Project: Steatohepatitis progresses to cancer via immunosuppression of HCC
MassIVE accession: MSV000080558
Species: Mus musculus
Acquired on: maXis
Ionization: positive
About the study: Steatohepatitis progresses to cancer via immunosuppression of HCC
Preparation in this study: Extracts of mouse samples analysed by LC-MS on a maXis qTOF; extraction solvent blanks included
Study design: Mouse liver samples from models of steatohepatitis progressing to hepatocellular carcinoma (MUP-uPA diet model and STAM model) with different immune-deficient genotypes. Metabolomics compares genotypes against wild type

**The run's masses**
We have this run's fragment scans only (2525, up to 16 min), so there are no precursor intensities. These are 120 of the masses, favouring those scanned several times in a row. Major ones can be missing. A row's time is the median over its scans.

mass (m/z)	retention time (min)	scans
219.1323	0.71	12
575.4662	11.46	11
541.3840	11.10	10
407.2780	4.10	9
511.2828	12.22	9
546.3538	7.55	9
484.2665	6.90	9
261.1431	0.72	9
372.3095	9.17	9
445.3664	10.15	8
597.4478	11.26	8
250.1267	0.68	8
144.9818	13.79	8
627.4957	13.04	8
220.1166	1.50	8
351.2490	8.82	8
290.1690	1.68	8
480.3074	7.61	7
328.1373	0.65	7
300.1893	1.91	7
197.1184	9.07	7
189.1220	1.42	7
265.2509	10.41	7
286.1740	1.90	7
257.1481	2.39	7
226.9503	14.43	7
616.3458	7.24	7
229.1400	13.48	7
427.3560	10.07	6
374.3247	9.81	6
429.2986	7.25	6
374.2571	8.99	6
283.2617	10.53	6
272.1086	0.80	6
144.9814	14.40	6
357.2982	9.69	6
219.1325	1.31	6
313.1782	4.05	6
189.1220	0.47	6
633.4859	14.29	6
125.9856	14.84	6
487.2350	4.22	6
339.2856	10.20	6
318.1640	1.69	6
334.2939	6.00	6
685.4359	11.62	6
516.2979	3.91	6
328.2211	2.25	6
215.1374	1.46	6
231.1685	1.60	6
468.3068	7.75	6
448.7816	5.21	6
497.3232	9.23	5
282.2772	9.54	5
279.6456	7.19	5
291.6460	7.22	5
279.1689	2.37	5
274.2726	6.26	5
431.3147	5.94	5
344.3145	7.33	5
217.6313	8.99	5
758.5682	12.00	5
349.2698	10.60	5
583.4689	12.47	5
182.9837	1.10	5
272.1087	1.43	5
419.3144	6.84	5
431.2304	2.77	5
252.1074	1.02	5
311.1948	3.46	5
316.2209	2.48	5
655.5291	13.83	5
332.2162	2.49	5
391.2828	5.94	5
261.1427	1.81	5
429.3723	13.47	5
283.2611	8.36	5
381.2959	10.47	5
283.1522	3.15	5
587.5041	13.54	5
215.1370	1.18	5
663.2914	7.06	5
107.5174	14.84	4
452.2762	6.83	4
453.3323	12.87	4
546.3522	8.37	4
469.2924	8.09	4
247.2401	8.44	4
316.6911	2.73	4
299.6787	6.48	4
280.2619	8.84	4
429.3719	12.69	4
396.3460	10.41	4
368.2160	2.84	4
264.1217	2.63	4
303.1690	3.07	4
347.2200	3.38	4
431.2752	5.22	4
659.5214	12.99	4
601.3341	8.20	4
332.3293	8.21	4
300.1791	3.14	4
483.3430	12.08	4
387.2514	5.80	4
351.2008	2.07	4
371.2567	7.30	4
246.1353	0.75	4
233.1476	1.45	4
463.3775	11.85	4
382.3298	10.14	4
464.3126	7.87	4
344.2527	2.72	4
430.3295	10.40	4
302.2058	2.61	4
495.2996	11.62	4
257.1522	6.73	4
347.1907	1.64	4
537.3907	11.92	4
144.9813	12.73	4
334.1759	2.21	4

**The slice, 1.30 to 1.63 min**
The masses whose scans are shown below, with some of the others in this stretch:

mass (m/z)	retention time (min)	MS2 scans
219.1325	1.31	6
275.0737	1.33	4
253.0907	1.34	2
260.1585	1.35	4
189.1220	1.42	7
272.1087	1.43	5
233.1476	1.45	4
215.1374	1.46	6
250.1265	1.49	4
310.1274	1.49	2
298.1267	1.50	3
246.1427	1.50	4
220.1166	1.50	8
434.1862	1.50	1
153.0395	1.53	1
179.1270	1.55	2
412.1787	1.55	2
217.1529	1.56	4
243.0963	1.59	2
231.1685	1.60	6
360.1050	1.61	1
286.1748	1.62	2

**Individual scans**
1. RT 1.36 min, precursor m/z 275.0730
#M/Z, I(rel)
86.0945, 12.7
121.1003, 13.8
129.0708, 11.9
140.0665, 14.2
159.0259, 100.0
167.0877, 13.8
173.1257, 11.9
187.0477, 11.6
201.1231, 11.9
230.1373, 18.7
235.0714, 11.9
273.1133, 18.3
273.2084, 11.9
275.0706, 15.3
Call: Composition C10H12N4NaO4+; not identified further. This ion alone may not settle the call.

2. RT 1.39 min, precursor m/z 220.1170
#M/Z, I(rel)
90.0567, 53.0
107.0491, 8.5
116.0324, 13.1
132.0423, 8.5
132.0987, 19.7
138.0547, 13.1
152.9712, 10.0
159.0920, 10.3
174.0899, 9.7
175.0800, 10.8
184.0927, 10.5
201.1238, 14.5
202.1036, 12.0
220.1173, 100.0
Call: Composition C9H18NO5+; not identified further.

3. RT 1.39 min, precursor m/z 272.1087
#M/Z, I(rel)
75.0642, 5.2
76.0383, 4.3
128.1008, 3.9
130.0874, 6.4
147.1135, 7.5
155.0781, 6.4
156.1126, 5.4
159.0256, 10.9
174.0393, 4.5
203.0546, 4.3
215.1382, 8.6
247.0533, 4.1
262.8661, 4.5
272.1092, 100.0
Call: Composition C10H19NNaO6+; not identified further. This ion alone may not settle the call.

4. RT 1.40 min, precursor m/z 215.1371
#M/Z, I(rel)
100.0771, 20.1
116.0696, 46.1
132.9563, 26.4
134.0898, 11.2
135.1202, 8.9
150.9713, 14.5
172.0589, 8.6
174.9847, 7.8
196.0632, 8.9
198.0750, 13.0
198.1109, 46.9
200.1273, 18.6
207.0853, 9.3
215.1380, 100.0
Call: Tentative composition C10H19N2O3+. This scan alone may not settle the call.

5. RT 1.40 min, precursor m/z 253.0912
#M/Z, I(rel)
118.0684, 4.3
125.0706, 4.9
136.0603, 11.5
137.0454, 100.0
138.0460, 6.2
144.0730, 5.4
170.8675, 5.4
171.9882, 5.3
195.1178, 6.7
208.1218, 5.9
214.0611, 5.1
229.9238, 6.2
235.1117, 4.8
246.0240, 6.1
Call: C10H13N4O4+; most likely C10H12N4O4 as [M+H]+. No structure assigned. This scan alone may not settle the call.
Structure candidates for C10H12N4O4 [M+H]+, most likely first: Deoxyinosine, O=c1[nH]cnc2c1ncn2C1CC(O)C(CO)O1: 14%; not listed: 86%
Peak formulas, by exact mass: 137.0454 C5H5N4O+ (loss of C5H8O3); 136.0603 C4H10NO4+ (loss of C6H3N3); 125.0706 C6H9N2O+ (loss of C4H4N2O3)

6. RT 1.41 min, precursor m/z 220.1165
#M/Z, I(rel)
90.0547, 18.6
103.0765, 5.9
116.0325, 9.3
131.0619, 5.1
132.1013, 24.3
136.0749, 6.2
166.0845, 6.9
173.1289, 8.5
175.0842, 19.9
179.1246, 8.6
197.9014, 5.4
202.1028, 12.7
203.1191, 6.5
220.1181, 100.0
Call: C9H18NO5+; most likely C9H17NO5 as [M+H]+. No structure assigned.

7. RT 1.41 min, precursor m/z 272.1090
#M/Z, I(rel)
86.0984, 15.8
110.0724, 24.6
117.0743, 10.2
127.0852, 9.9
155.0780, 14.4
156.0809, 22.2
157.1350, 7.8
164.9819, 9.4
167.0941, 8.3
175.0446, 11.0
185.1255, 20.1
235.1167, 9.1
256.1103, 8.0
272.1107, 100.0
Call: Composition C10H19NNaO6+; not identified further. This ion alone may not settle the call.

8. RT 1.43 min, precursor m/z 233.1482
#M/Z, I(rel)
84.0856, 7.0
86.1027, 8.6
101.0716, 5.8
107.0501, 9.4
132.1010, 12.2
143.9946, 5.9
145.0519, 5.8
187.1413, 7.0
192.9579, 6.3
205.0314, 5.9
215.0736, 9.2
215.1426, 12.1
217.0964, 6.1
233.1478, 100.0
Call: Tentative composition C10H21N2O4+.

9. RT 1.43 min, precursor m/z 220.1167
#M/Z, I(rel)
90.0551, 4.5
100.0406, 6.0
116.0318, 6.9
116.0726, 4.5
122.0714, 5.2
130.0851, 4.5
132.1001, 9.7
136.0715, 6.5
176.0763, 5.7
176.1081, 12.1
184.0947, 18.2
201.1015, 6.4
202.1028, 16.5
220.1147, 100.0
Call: Composition C9H18NO5+; not identified further.

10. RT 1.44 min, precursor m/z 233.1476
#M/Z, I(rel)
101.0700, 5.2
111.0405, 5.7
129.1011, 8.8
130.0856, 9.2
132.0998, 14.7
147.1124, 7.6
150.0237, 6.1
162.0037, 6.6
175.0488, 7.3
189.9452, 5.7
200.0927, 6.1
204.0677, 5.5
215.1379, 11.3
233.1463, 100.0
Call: Tentative composition C10H21N2O4+.

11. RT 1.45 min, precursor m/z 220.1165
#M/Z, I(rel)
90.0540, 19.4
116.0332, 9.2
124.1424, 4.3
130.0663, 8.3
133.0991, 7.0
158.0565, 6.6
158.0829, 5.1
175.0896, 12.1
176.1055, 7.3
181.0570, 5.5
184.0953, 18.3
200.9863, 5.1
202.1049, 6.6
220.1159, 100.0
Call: C9H18NO5+; most likely C9H17NO5 as [M+H]+. No structure assigned.

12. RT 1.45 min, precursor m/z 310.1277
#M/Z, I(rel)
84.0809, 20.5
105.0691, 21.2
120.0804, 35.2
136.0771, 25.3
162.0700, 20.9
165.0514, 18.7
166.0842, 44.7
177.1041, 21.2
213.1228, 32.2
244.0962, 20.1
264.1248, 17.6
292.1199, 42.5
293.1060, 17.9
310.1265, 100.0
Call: Tentative composition C15H20NO6+. This scan alone may not settle the call.

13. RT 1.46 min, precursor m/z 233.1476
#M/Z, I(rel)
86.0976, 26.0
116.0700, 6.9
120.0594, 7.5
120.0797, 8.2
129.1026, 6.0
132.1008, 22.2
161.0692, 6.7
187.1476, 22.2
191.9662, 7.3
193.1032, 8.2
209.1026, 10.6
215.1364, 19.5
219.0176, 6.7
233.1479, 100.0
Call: Tentative composition C10H21N2O4+.

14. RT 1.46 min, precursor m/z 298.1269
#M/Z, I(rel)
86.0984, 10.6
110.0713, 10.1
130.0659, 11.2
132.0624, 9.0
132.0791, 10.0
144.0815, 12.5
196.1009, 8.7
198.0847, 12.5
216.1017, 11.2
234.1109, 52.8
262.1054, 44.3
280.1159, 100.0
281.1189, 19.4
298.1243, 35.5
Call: C14H20NO6+; most likely C14H19NO6 as [M+H]+. No structure assigned.
Peak formulas, by exact mass: 298.1243 C14H20NO6+ precursor; 280.1159 C14H18NO5+ (loss of H2O); 262.1054 C14H16NO4+ (loss of 2 H2O); 234.1109 C13H16NO3+ (loss of CH2O2 + H2O); 216.1017 C13H14NO2+; 132.0791 C9H10N+ (loss of C5H10O6)

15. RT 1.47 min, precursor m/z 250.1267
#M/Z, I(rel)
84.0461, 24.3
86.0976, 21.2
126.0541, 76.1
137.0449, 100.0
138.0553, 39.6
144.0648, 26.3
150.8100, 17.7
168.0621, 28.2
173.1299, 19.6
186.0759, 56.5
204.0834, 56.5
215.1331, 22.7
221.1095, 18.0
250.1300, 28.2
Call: Tentative composition C10H20NO6+.
Structure candidates for C10H19NO6 [M+H]+, most likely first: CCOC1OC(CO)C(O)C(O)C1NC(C)=O: 21%; COC1OC(CO)C(O)C(OC)C1NC(C)=O: 13%; not listed: 66%
Peak formulas, by exact mass: 250.1300 C10H20NO6+ precursor; 186.0759 C8H12NO4+; 144.0648 C6H10NO3+ (loss of C4H10O3); 138.0553 C7H8NO2+; 137.0449 C4H9O5+ (loss of C6H11NO); 126.0541 C6H8NO2+

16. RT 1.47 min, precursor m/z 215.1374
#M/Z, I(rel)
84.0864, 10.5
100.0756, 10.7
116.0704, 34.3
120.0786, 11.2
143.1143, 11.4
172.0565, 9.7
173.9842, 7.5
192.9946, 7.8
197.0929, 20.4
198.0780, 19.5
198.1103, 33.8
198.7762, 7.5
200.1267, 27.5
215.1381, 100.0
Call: Tentative composition C10H19N2O3+.

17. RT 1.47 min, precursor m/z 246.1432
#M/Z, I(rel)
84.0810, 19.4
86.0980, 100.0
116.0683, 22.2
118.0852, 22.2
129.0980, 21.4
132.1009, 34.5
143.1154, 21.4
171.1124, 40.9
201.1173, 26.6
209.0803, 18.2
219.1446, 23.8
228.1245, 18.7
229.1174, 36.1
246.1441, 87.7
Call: C10H20N3O4+; most likely C10H19N3O4 as [M+H]+. No structure assigned.

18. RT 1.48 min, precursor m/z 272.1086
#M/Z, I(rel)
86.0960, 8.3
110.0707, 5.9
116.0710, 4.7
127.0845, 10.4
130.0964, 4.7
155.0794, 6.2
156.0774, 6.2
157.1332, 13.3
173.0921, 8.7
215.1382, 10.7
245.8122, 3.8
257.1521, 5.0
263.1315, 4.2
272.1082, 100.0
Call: Composition C10H19NNaO6+; not identified further. This ion alone may not settle the call.

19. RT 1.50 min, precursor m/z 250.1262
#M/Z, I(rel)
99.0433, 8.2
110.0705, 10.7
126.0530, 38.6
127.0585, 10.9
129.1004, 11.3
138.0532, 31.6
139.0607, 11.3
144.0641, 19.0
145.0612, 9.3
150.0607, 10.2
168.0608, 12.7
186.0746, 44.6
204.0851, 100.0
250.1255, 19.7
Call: Tentatively CCOC1OC(CO)C(O)C(O)C1NC(C)=O (C10H19NO6, [M+H]+).
Structure candidates for C10H19NO6 [M+H]+, most likely first: CCOC1OC(CO)C(O)C(O)C1NC(C)=O: 56%; not listed: 44%
Peak formulas, by exact mass: 250.1255 C10H20NO6+ precursor; 204.0851 C8H14NO5+ (loss of C2H6O); 186.0746 C8H12NO4+; 144.0641 C6H10NO3+ (loss of C4H10O3); 139.0607 C4H11O5+ (loss of C6H9NO); 138.0532 C7H8NO2+; 126.0530 C6H8NO2+; 99.0433 C5H7O2+ (loss of C5H13NO4)

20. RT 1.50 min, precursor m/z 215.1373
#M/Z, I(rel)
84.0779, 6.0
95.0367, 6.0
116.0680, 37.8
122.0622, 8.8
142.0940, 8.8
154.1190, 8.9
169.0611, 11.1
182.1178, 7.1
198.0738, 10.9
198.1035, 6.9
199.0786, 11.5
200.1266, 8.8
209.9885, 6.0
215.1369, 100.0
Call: Composition C10H19N2O3+; not identified further. This scan alone may not settle the call.

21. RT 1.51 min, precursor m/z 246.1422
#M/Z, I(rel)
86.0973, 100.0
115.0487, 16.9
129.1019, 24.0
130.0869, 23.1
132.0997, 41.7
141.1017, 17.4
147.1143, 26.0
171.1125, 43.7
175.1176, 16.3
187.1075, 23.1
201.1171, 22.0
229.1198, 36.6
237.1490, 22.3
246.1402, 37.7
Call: Composition C10H20N3O4+; not identified further. This scan alone may not settle the call.

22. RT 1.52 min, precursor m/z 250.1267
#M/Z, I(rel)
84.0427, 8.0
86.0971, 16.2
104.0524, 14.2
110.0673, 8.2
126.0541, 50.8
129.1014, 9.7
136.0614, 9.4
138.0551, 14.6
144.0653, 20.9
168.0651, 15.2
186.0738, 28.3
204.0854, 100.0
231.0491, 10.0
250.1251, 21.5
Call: Tentatively CCOC1OC(CO)C(O)C(O)C1NC(C)=O (C10H19NO6, [M+H]+). Likely class: Organooxygen compounds.
Structure candidates for C10H19NO6 [M+H]+, most likely first: CCOC1OC(CO)C(O)C(O)C1NC(C)=O: 57%; not listed: 43%
Peak formulas, by exact mass: 250.1251 C10H20NO6+ precursor; 204.0854 C8H14NO5+ (loss of C2H6O); 186.0738 C8H12NO4+; 168.0651 C8H10NO3+; 144.0653 C6H10NO3+ (loss of C4H10O3); 138.0551 C7H8NO2+; 126.0541 C6H8NO2+; 86.0971 C5H12N+ (loss of C5H8O6); 84.0427 C4H6NO+ (loss of C6H14O5)

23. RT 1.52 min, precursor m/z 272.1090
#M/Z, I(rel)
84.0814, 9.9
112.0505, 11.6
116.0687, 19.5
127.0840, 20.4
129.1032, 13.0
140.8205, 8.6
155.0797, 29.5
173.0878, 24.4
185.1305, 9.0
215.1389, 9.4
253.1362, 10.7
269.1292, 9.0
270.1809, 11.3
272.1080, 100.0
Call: Appears at about the same time as scan 19, and the two masses fit one molecule, C10H19NO6, as [M+H]+ there and [M+Na]+ here. So this ion is probably C10H19NNaO6+.

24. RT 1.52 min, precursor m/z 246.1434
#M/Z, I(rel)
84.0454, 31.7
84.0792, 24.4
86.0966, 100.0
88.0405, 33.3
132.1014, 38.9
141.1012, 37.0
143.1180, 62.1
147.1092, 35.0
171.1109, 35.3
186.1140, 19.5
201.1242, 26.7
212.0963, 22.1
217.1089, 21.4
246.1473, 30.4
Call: C10H20N3O4+; most likely C10H19N3O4 as [M+H]+. No structure assigned.

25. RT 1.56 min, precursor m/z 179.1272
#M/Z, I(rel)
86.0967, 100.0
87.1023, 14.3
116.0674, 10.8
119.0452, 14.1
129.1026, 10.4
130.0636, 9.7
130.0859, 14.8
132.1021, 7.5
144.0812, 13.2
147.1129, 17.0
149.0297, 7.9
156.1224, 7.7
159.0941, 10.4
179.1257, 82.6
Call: Small ions: 132.1021 C6H14NO2+, 86.0967 C5H12N+. Formula: undetermined. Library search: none.

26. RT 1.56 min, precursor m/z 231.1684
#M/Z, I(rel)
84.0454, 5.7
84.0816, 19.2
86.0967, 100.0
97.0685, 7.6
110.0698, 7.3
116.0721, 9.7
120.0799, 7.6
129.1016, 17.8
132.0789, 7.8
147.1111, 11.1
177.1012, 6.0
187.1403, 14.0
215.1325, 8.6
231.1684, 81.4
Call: C11H23N2O3+; most likely C11H22N2O3 as [M+H]+. No structure assigned. Likely class: Carboxylic acids and derivatives.
Peak formulas, by exact mass: 231.1684 C11H23N2O3+ precursor; 147.1111 C6H15N2O2+ (loss of C5H8O); 132.0789 C9H10N+; 129.1016 C6H13N2O+ (loss of C5H10O2); 120.0799 C8H10N+; 86.0967 C5H12N+ (loss of C6H11NO3); 84.0816 C5H10N+ (loss of C6H13NO3)

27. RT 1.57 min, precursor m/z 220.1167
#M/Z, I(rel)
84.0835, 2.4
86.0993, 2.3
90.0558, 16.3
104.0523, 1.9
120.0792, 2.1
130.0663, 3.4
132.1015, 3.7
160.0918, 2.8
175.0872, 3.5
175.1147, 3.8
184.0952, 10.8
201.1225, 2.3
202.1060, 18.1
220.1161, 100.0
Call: Tentatively pantothenic acid, CC(C)(CO)C(O)C(=O)NCCC(=O)O (C9H17NO5, [M+H]+).
Structure candidates for C9H17NO5 [M+H]+, most likely first: pantothenic acid, CC(C)(CO)C(O)C(=O)NCCC(=O)O: 58%; Hyacinthacine c4, CC1C(O)C(O)C2C(O)C(O)C(CO)N12: 4%; not listed: 38%
Peak formulas, by exact mass: 220.1161 C9H18NO5+ precursor; 202.1060 C9H16NO4+ (loss of H2O); 184.0952 C9H14NO3+ (loss of 2 H2O); 132.1015 C6H14NO2+ (loss of C3H4O3); 120.0792 C8H10N+; 90.0558 C3H8NO2+ (loss of C6H10O3)

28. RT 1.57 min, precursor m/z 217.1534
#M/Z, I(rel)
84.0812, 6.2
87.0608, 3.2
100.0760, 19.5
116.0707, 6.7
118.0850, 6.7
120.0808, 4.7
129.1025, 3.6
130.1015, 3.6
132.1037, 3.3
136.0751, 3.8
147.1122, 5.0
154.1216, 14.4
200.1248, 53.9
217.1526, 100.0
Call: C10H21N2O3+; most likely C10H20N2O3 as [M+H]+. No structure assigned.

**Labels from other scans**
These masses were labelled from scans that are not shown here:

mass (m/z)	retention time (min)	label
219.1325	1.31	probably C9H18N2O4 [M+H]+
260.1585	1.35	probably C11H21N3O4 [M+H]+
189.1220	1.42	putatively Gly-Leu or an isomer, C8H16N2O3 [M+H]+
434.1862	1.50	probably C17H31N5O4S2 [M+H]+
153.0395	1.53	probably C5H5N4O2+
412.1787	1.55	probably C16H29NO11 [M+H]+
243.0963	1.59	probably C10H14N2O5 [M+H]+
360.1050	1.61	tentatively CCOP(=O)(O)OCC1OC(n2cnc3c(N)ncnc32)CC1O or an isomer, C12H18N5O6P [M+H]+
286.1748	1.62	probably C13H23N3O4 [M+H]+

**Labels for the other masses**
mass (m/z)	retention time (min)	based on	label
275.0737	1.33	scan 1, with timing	probably [M+Na]+ of the molecule that gives 253.0907 (C10H12N4O4)
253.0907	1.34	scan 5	probably C10H12N4O4 [M+H]+
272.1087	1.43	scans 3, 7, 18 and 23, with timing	probably [M+Na]+ of the molecule that gives 250.1265 (tentatively CCOC1OC(CO)C(O)C(O)C1NC(C)=O)
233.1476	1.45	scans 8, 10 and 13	tentatively C10H21N2O4+
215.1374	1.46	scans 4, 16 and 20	tentatively C10H19N2O3+
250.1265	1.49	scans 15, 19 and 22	tentatively CCOC1OC(CO)C(O)C(O)C1NC(C)=O, C10H19NO6 [M+H]+
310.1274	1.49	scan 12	tentatively C15H20NO6+
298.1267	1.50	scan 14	probably C14H19NO6 [M+H]+
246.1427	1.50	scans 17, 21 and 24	probably C10H19N3O4 [M+H]+
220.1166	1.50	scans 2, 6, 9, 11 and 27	tentatively pantothenic acid, C9H17NO5 [M+H]+
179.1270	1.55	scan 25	no label
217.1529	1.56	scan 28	probably C10H20N2O3 [M+H]+
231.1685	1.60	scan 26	probably C11H22N2O3 [M+H]+

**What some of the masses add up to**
- At 1.34 min, 2 masses probably come from one molecule, C10H12N4O4: 253.0907 [M+H]+ and 275.0737 [M+Na]+.
- At 1.49 min, 2 masses probably come from one molecule, tentatively CCOC1OC(CO)C(O)C(O)C1NC(C)=O (C10H19NO6): 250.1265 [M+H]+ and 272.1087 [M+Na]+.